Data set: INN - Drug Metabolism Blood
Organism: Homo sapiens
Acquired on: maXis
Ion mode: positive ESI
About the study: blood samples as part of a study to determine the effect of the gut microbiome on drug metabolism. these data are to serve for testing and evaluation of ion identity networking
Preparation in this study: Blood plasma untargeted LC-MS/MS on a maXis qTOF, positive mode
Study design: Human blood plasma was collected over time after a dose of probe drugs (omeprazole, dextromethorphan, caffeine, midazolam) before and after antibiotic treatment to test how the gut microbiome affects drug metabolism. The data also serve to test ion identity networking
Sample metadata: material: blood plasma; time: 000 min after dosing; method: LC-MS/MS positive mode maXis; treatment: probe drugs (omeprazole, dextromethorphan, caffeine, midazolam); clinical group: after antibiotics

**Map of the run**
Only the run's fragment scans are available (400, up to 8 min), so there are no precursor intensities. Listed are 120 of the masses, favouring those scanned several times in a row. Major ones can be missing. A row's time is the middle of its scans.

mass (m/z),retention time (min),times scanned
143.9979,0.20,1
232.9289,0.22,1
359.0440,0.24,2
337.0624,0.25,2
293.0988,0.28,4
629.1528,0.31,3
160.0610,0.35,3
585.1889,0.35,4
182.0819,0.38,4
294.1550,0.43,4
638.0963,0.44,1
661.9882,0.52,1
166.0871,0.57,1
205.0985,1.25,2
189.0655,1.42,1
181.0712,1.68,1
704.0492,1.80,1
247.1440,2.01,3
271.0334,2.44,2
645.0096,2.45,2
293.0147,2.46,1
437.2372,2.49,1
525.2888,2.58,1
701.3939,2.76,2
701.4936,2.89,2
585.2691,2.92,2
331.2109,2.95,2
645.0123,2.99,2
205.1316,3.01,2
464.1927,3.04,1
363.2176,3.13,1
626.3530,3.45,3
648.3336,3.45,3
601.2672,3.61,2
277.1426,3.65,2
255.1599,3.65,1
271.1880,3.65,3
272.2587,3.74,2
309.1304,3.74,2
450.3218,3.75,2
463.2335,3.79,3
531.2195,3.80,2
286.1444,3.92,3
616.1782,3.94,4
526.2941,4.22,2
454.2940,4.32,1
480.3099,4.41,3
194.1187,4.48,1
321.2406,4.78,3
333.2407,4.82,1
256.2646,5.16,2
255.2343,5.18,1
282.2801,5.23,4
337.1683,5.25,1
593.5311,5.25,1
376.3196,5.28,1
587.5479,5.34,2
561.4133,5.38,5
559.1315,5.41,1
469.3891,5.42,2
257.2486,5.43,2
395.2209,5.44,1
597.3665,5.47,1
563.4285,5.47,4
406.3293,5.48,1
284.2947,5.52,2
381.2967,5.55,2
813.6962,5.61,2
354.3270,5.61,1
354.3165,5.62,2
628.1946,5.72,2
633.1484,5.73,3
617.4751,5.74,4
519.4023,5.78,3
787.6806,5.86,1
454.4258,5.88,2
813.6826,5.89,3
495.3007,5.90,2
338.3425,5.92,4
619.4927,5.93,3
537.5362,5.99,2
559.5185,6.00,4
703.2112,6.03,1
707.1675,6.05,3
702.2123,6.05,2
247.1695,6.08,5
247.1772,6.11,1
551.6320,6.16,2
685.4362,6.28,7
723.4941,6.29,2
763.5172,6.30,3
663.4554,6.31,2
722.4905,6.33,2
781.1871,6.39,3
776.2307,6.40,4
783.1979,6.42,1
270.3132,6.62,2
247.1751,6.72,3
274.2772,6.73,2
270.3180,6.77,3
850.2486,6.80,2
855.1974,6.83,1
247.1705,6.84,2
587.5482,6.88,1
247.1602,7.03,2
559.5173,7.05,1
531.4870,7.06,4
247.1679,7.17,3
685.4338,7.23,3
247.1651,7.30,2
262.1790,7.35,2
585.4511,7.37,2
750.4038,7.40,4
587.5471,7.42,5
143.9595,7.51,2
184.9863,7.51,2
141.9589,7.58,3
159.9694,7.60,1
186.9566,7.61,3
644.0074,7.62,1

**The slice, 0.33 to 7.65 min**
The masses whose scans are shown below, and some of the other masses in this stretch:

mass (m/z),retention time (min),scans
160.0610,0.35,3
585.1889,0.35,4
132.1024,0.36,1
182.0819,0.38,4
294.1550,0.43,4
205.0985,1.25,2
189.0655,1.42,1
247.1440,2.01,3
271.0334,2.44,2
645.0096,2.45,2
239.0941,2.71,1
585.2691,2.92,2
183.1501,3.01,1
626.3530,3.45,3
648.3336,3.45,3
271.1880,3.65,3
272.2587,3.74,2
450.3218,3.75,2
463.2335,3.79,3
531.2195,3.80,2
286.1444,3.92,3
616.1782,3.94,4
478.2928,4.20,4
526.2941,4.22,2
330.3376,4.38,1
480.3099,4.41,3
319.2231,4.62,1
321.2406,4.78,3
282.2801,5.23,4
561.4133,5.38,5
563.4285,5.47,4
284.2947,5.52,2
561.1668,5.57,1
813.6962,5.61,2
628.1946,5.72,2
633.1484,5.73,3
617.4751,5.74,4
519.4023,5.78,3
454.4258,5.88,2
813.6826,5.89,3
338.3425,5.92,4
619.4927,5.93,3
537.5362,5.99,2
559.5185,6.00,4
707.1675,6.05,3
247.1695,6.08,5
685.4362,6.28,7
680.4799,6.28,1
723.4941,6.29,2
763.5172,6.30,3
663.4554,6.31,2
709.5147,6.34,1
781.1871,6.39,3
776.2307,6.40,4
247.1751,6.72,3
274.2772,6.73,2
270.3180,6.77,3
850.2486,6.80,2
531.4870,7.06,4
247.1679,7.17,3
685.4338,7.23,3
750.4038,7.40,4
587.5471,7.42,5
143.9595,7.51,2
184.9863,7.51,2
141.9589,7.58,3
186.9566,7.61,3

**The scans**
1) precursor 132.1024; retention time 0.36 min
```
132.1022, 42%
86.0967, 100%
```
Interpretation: Ion C6H14NO2+, likely [M+H]+ of C6H13NO2; structure open.
Annotated peaks: 86.0967 = C5H12N+ loss of CH2O2; 132.1022 = C6H14NO2+ precursor
Ranked candidates for C6H13NO2 [M+H]+: Isoleucine, CCC(C)C(N)C(=O)O, p=27%; Leucine, CC(C)CC(N)C(=O)O, p=5%; none of these, p=68%

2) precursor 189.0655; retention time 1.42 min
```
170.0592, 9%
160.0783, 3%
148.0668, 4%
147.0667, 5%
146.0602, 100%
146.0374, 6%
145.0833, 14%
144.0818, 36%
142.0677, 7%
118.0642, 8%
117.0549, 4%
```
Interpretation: Ion C10H9N2O2+, likely [M+H]+ of C10H8N2O2; structure open. This scan alone may not settle the call.
Annotated peaks: 118.0642 = C8H8N+ loss of C2HNO2; 146.0602 = C9H8NO+ loss of HNCO
Ranked candidates for C10H8N2O2 [M+H]+: 1,2-bis(isocyanatomethyl)benzene, O=C=NCc1ccccc1CN=C=O, p=17%; 1,3-bis(isocyanatomethyl)benzene, O=C=NCc1cccc(CN=C=O)c1, p=12%; none of these, p=71%

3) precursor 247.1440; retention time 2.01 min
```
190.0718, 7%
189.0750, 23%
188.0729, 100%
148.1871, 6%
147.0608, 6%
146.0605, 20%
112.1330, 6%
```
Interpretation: Ion formula C14H19N2O2+; adduct and structure open. Likely class: Carboxylic acids and derivatives.
Annotated peaks: 146.0605 = C9H8NO+; 188.0729 = C11H10NO2+ loss of C3H9N

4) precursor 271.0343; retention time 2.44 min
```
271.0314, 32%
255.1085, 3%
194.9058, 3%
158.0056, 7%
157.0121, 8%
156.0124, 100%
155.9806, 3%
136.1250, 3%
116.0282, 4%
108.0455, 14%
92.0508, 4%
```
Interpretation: sulfamethizole, C9H10N4O2S2, [M+H]+, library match (level 2). SMILES Cc1nnc(NS(=O)(=O)c2ccc(N)cc2)s1 Stereochemistry is not determined.
Annotated peaks: 92.0508 = C6H6N+; 108.0455 = C6H6NO+; 116.0282 = C3H6N3S+; 156.0124 = C6H6NO2S+; 271.0314 = C9H11N4O2S2+ precursor

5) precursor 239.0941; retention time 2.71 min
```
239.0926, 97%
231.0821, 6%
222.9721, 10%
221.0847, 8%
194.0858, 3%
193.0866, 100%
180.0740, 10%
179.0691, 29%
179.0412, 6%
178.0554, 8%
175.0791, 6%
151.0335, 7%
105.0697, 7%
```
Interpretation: Ion C12H15O5+, likely [M+H]+ of C12H14O5; structure open. This scan alone may not settle the call.
Annotated peaks: 105.0697 = C8H9+; 179.0691 = C10H11O3+ loss of C2H4O2; 193.0866 = C11H13O3+ loss of CH2O2; 239.0926 = C12H15O5+ precursor
Ranked candidates for C12H14O5 [M+H]+: 3-carboxy-4-methyl-5-propylene-2-furanpropanoic acid, CC=Cc1oc(CCC(=O)O)c(C(=O)O)c1C, p=32%; 3,4-dimethyl-5-carboxyethyl-2-furanacrylic acid, Cc1c(C=CC(=O)O)oc(CCC(=O)O)c1C, p=13%; CC1=CC(=O)C(CC(=O)O)(CC(=O)O)C(C)=C1, p=3%; CC1=CC=C(C)C(CC(=O)O)(CC(=O)O)C1=O, p=3%; none of these, p=49%

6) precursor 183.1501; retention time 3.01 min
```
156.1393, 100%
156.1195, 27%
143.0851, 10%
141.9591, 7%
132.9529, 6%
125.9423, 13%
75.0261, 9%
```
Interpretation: Ion C10H19N2O+, likely [M+H]+ of C10H18N2O; structure open. This scan alone may not settle the call.
Annotated peaks: 156.1393 = C9H18NO+ loss of HCN

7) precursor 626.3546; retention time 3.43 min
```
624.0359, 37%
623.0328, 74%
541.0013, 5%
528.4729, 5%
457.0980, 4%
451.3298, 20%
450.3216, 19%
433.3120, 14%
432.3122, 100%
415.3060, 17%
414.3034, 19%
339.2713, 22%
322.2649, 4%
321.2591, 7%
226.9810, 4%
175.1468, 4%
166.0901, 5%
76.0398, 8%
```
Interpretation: Ion C32H52NO11+, likely [M+H]+ of C32H51NO11; structure open.
Annotated peaks: 76.0398 = C2H6NO2+; 175.1468 = C13H19+; 321.2591 = C24H33+; 339.2713 = C24H35O+; 414.3034 = C26H40NO3+; 415.3060 = C23H43O6+; 432.3122 = C26H42NO4+; 450.3216 = C26H44NO5+; 451.3298 = C23H47O8+
Ranked candidates for C32H51NO11 [M+H]+: Glycochenodeoxycholic acid 3-glucuronide, CC(CCC(=O)NCC(=O)O)C1CCC2C3C(O)CC4CC(OC5OC(C(=O)O)C(O)C(O)C5O)CCC4(C)C3CCC12C, p=24%; CC(CCC(=O)NCC(=O)O)C1CCC2C3CCC4CC(OC5OC(C(=O)O)C(O)C(O)C5O)CCC4(C)C3CC(O)C12C (in silico), p=5%; none of these, p=71%

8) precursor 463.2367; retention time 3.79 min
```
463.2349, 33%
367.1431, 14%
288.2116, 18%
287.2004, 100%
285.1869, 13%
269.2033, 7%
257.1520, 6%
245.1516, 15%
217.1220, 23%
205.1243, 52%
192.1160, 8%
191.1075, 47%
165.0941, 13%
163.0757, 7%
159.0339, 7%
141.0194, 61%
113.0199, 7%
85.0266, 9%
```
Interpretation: Ion formula C25H35O8+; adduct and structure open.
Annotated peaks: 85.0266 = C4H5O2+; 141.0194 = C6H5O4+; 163.0757 = C10H11O2+; 191.1075 = C12H15O2+; 205.1243 = C13H17O2+; 217.1220 = C14H17O2+; 245.1516 = C16H21O2+; 257.1520 = C17H21O2+; 285.1869 = C19H25O2+; 287.2004 = C19H27O2+; 367.1431 = C18H23O8+ loss of C7H12; 463.2349 = C25H35O8+ precursor

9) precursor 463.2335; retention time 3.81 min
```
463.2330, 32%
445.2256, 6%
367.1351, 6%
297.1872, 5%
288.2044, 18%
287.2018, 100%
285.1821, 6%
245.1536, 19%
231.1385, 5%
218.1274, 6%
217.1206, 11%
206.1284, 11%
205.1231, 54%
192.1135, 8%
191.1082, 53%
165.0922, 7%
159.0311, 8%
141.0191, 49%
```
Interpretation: Ion formula C25H35O8+; adduct and structure open.
Annotated peaks: 141.0191 = C6H5O4+; 165.0922 = C10H13O2+; 191.1082 = C12H15O2+; 205.1231 = C13H17O2+; 217.1206 = C14H17O2+; 231.1385 = C15H19O2+; 245.1536 = C16H21O2+; 285.1821 = C19H25O2+; 287.2018 = C19H27O2+; 297.1872 = C20H25O2+; 367.1351 = C18H23O8+ loss of C7H12; 445.2256 = C25H33O7+ loss of H2O; 463.2330 = C25H35O8+ precursor

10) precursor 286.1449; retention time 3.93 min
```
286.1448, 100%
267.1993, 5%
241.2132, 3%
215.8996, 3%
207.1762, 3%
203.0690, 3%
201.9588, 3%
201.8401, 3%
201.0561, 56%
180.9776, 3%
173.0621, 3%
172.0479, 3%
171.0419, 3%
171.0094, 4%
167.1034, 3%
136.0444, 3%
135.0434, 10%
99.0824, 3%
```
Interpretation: Ion formula C17H20NO3+; adduct and structure open. Likely class: Benzodioxoles.
Annotated peaks: 135.0434 = C8H7O2+; 201.0561 = C12H9O3+ loss of C5H11N; 203.0690 = C12H11O3+ loss of C5H9N; 286.1448 = C17H20NO3+ precursor

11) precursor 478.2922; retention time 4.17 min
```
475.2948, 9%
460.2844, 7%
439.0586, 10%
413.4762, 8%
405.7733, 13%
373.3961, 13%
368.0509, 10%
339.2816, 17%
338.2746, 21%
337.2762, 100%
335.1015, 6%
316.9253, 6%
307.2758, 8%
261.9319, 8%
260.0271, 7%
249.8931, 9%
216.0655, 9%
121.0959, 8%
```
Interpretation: lysophosphatidylethanolamine; LPE 18:2; C23H44NO7P; [M+H]+. Double-bond position and branching are not determined.
Annotated peaks: 337.2762 = C21H37O3+; 460.2844 = C23H43NO6P+ loss of H2O

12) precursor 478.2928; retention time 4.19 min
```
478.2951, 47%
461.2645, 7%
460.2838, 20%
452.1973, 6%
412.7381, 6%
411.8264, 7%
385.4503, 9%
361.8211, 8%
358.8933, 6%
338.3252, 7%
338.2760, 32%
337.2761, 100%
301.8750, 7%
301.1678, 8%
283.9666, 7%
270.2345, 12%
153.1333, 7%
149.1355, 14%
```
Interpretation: LPE 18:2, C23H44NO7P, [M+H]+; lysophosphatidylethanolamine by its class-specific fragments. Double-bond position and branching are not determined.
Annotated peaks: 337.2761 = C21H37O3+; 460.2838 = C23H43NO6P+ loss of H2O; 461.2645 = C23H42O7P+ loss of NH3; 478.2951 = C23H45NO7P+ precursor

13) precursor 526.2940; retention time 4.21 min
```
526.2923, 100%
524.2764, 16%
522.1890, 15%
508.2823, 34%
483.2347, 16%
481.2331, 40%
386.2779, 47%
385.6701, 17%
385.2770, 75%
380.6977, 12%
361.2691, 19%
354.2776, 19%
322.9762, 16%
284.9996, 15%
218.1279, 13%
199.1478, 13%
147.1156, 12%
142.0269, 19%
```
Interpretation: LPE 22:6, C27H44NO7P, [M+H]+; lysophosphatidylethanolamine by its class-specific fragments.
Annotated peaks: 147.1156 = C11H15+; 199.1478 = C15H19+; 385.2770 = C25H37O3+; 386.2779 = C21H41NO3P+; 481.2331 = C25H38O7P+ loss of C2H7N; 508.2823 = C27H43NO6P+ loss of H2O; 526.2923 = C27H45NO7P+ precursor

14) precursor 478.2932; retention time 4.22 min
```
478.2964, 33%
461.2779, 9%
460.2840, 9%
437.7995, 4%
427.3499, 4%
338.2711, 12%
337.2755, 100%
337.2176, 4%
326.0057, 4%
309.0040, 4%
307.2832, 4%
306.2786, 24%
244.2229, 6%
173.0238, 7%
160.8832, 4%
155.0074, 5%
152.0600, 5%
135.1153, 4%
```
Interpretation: Fragments are those of a lysophosphatidylethanolamine. Mass fits LPE 18:2, C23H44NO7P, as [M+H]+. Double-bond position and branching are not determined.
Annotated peaks: 306.2786 = C20H36NO+; 337.2755 = C21H37O3+; 338.2711 = C20H36NO3+; 460.2840 = C23H43NO6P+ loss of H2O; 478.2964 = C23H45NO7P+ precursor

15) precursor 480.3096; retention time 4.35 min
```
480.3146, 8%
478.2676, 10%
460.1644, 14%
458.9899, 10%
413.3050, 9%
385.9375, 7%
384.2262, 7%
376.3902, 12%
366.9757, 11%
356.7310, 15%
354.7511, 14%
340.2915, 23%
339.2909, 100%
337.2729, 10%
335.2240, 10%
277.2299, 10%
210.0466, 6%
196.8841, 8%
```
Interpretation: LPE 18:1, C23H46NO7P, [M+H]+; lysophosphatidylethanolamine by its class-specific fragments.
Annotated peaks: 335.2240 = C20H31O4+; 337.2729 = C21H37O3+; 339.2909 = C21H39O3+; 413.3050 = C20H46O6P+ loss of C3HNO

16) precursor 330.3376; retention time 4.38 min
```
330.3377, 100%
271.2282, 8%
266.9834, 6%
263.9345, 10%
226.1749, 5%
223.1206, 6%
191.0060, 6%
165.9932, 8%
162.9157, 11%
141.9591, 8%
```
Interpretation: Best ion formula, uncertain: C20H44NO2+. This scan alone may not settle the call.

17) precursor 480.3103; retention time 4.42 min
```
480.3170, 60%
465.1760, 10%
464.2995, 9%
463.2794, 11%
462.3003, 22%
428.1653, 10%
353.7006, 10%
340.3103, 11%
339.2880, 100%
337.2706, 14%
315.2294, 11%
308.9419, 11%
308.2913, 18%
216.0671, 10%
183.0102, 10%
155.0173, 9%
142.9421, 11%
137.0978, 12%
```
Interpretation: lysophosphatidylethanolamine; LPE 18:1; C23H46NO7P; [M+H]+.
Annotated peaks: 137.0978 = C9H13O+; 308.2913 = C20H38NO+; 315.2294 = C21H31O2+; 337.2706 = C21H37O3+; 339.2880 = C21H39O3+; 462.3003 = C23H45NO6P+ loss of H2O; 463.2794 = C23H44O7P+ loss of NH3

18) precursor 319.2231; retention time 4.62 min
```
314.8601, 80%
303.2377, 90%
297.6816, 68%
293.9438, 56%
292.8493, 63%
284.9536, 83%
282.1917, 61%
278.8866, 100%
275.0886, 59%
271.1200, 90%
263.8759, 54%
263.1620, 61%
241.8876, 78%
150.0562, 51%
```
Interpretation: Best ion formula, uncertain: C20H31O3+. This scan alone may not settle the call.

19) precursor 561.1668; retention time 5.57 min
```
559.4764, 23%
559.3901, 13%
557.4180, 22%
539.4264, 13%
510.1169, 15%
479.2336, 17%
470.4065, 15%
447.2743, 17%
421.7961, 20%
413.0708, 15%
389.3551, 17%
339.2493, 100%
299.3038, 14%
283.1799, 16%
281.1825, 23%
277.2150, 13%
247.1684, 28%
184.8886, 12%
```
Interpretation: Candidate ion formulas, none certain: C24H35O11P2+, score 0.18.

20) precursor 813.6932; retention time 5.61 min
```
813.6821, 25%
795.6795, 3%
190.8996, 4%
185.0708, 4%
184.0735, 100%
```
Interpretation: Probably SM 42:2;O2, C47H93N2O6P, as [M+H]+. This scan alone may not settle the call.

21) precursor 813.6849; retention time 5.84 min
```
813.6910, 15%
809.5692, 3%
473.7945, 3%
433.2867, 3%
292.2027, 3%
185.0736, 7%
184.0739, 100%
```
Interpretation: Fragments are those of a sphingomyelin. Mass fits SM 42:2;O2, C47H93N2O6P, as [M+H]+. Sum composition; the individual chains are not resolved.

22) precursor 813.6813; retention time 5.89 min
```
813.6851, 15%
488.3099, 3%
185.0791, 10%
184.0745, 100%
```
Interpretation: Level 3: SM 42:2;O2 | C47H93N2O6P | [M+H]+. Only the total of carbons and double bonds is known.

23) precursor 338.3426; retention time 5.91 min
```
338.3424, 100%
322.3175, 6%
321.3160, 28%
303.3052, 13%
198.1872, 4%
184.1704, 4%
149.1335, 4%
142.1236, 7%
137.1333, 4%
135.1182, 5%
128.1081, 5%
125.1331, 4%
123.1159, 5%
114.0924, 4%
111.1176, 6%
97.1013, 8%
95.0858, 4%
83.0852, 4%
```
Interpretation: Ion C22H44NO+, likely [M+H]+ of C22H43NO; structure open. Likely class: Fatty Acyls.
Annotated peaks: 83.0852 = C6H11+; 95.0858 = C7H11+; 97.1013 = C7H13+; 111.1176 = C8H15+; 114.0924 = C6H12NO+; 123.1159 = C9H15+; 125.1331 = C9H17+; 128.1081 = C7H14NO+; 135.1182 = C10H15+; 137.1333 = C10H17+; 142.1236 = C8H16NO+; 149.1335 = C11H17+; 184.1704 = C11H22NO+; 198.1872 = C12H24NO+; 303.3052 = C22H39+ loss of H2O + NH3; 321.3160 = C22H41O+ loss of NH3; 338.3424 = C22H44NO+ precursor

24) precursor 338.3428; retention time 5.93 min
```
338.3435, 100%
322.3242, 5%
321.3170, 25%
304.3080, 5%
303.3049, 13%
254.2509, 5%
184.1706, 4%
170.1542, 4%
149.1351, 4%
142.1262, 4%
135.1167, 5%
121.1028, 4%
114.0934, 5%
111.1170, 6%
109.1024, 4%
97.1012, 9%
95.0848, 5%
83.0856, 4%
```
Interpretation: FA 22:1 amide, C22H43NO, [M+H]+ (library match).
Annotated peaks: 83.0856 = C6H11+; 95.0848 = C7H11+; 97.1012 = C7H13+; 109.1024 = C8H13+; 111.1170 = C8H15+; 121.1028 = C9H13+; 135.1167 = C10H15+; 170.1542 = C10H20NO+; 184.1706 = C11H22NO+; 254.2509 = C16H32NO+ loss of C6H12; 303.3049 = C22H39+ loss of H2O + NH3; 321.3170 = C22H41O+ loss of NH3; 338.3435 = C22H44NO+ precursor

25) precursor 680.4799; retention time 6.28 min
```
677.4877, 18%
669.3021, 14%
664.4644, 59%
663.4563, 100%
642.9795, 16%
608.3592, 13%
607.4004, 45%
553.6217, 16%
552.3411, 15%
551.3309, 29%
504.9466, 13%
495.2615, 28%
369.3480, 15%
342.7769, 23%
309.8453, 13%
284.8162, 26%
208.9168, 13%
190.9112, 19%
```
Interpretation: [M+NH4]+ of C42H63O4P, probably Tris(2,4-di-tert-butylphenyl)phosphate, CC(C)(C)c1ccc(OP(=O)(Oc2ccc(C(C)(C)C)cc2C(C)(C)C)Oc2ccc(C(C)(C)C)cc2C(C)(C)C)c(C(C)(C)C)c1. Some main peaks are unassigned, so the spectrum may be mixed.

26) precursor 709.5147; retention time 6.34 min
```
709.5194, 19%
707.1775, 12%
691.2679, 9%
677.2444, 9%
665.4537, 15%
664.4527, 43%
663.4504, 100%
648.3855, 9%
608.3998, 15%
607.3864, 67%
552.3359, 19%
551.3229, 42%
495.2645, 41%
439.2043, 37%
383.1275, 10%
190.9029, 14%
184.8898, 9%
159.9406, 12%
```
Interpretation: Best ion formula, uncertain: C41H74O7P+. Another ion of the same compound would help confirm this. Some main peaks are unassigned, so the spectrum may be mixed.

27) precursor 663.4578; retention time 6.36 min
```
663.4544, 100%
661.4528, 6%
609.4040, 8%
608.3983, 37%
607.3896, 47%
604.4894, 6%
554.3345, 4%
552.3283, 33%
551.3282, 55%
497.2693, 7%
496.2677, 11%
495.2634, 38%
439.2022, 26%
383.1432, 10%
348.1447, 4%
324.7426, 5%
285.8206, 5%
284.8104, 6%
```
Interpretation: Appears at about the same time as scan 25, and the two masses fit one molecule, C42H63O4P, as [M+NH4]+ there and [M+H]+ here. [M+H]+ of C42H63O4P. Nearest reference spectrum Tris(2,4-di-tert-butylphenyl)phosphate, CC(C)(C)c1ccc(OP(=O)(Oc2ccc(C(C)(C)C)cc2C(C)(C)C)Oc2ccc(C(C)(C)C)cc2C(C)(C)C)c(C(C)(C)C)c1; the fit is partial, so an isomer is as likely.
Annotated peaks: 383.1432 = C22H24O4P+; 439.2022 = C26H32O4P+; 495.2634 = C30H40O4P+; 551.3282 = C34H48O4P+; 607.3896 = C38H56O4P+ loss of C4H8

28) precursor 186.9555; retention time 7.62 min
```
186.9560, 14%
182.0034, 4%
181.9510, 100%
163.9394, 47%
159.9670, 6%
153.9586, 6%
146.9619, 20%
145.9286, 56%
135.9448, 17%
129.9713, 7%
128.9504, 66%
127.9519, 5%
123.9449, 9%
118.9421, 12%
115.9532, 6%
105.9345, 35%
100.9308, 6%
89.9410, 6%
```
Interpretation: Likely inorganic or metal-containing ion.

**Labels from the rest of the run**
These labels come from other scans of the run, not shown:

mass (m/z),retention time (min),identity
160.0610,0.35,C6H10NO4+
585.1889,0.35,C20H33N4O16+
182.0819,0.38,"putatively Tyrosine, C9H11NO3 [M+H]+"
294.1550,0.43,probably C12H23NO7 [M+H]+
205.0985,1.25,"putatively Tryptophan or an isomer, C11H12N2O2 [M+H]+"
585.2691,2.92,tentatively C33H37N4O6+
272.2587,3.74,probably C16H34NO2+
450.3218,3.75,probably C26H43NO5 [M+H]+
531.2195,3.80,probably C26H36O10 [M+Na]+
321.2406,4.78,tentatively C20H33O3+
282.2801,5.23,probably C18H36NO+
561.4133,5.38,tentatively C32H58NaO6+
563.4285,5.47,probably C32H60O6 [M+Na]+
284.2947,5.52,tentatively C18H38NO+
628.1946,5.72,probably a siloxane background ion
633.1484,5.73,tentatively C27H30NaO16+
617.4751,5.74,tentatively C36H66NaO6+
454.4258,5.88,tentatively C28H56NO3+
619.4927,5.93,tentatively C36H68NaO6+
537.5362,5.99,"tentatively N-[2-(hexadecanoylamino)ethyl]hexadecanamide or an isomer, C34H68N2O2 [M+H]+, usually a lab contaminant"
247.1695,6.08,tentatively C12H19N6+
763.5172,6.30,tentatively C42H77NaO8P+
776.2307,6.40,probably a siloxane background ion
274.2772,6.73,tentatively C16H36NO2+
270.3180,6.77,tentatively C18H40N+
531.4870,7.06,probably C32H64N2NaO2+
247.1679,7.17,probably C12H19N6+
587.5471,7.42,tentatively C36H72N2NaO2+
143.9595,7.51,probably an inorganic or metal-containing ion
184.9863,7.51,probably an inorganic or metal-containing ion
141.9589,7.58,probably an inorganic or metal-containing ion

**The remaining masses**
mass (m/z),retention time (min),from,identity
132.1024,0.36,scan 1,probably C6H13NO2 [M+H]+
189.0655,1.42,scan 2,probably C10H8N2O2 [M+H]+
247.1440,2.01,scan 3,C14H19N2O2+
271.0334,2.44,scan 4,"putatively sulfamethizole, C9H10N4O2S2 [M+H]+, often an added standard"
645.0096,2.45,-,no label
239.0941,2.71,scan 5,probably C12H14O5 [M+H]+
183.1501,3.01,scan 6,probably C10H18N2O [M+H]+
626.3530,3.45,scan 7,probably C32H51NO11 [M+H]+
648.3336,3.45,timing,probably [M+Na]+ of the molecule that gives 626.3530 (C32H51NO11)
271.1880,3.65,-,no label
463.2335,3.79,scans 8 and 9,C25H35O8+
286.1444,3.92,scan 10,C17H20NO3+
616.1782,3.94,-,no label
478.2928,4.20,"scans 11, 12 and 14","LPE 18:2, C23H44NO7P [M+H]+"
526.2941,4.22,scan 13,"LPE 22:6, C27H44NO7P [M+H]+"
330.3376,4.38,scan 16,tentatively C20H44NO2+
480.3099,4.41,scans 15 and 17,"LPE 18:1, C23H46NO7P [M+H]+"
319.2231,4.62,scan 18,tentatively C20H31O3+
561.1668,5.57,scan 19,no label
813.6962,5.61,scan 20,"likely SM 42:2;O2, C47H93N2O6P [M+H]+"
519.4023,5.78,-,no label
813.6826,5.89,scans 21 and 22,"SM 42:2;O2, C47H93N2O6P [M+H]+"
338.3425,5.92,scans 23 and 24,"putatively FA 22:1 amide, C22H43NO [M+H]+, usually a lab contaminant"
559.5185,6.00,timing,"probably [M+Na]+ of the molecule that gives 537.5362 (tentatively N-[2-(hexadecanoylamino)ethyl]hexadecanamide or an isomer), usually a lab contaminant"
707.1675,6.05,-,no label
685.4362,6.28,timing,"probably [M+Na]+ of the molecule that gives 680.4799 (likely Tris(2,4-di-tert-butylphenyl)phosphate), usually a lab contaminant"
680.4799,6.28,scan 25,"likely Tris(2,4-di-tert-butylphenyl)phosphate, C42H63O4P [M+NH4]+ (the spectrum may be mixed), usually a lab contaminant"
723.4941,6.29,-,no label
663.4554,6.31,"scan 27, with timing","probably [M+H]+ of the molecule that gives 680.4799 (likely Tris(2,4-di-tert-butylphenyl)phosphate), usually a lab contaminant"
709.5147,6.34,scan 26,tentatively C41H74O7P+ (the spectrum may be mixed)
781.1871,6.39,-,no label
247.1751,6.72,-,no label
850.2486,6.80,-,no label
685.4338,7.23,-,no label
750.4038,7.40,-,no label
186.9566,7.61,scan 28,probably an inorganic or metal-containing ion

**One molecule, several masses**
- At 3.45 min, 2 masses probably come from one molecule, C32H51NO11: 626.3530 [M+H]+ and 648.3336 [M+Na]+.
- At 5.99 min, 2 masses probably come from one molecule, tentatively N-[2-(hexadecanoylamino)ethyl]hexadecanamide or an isomer (C34H68N2O2), usually a lab contaminant: 537.5362 [M+H]+ and 559.5185 [M+Na]+.
- At 6.28 min, 3 masses probably come from one molecule, likely Tris(2,4-di-tert-butylphenyl)phosphate (C42H63O4P), usually a lab contaminant: 680.4799 [M+NH4]+, 663.4554 [M+H]+ and 685.4362 [M+Na]+.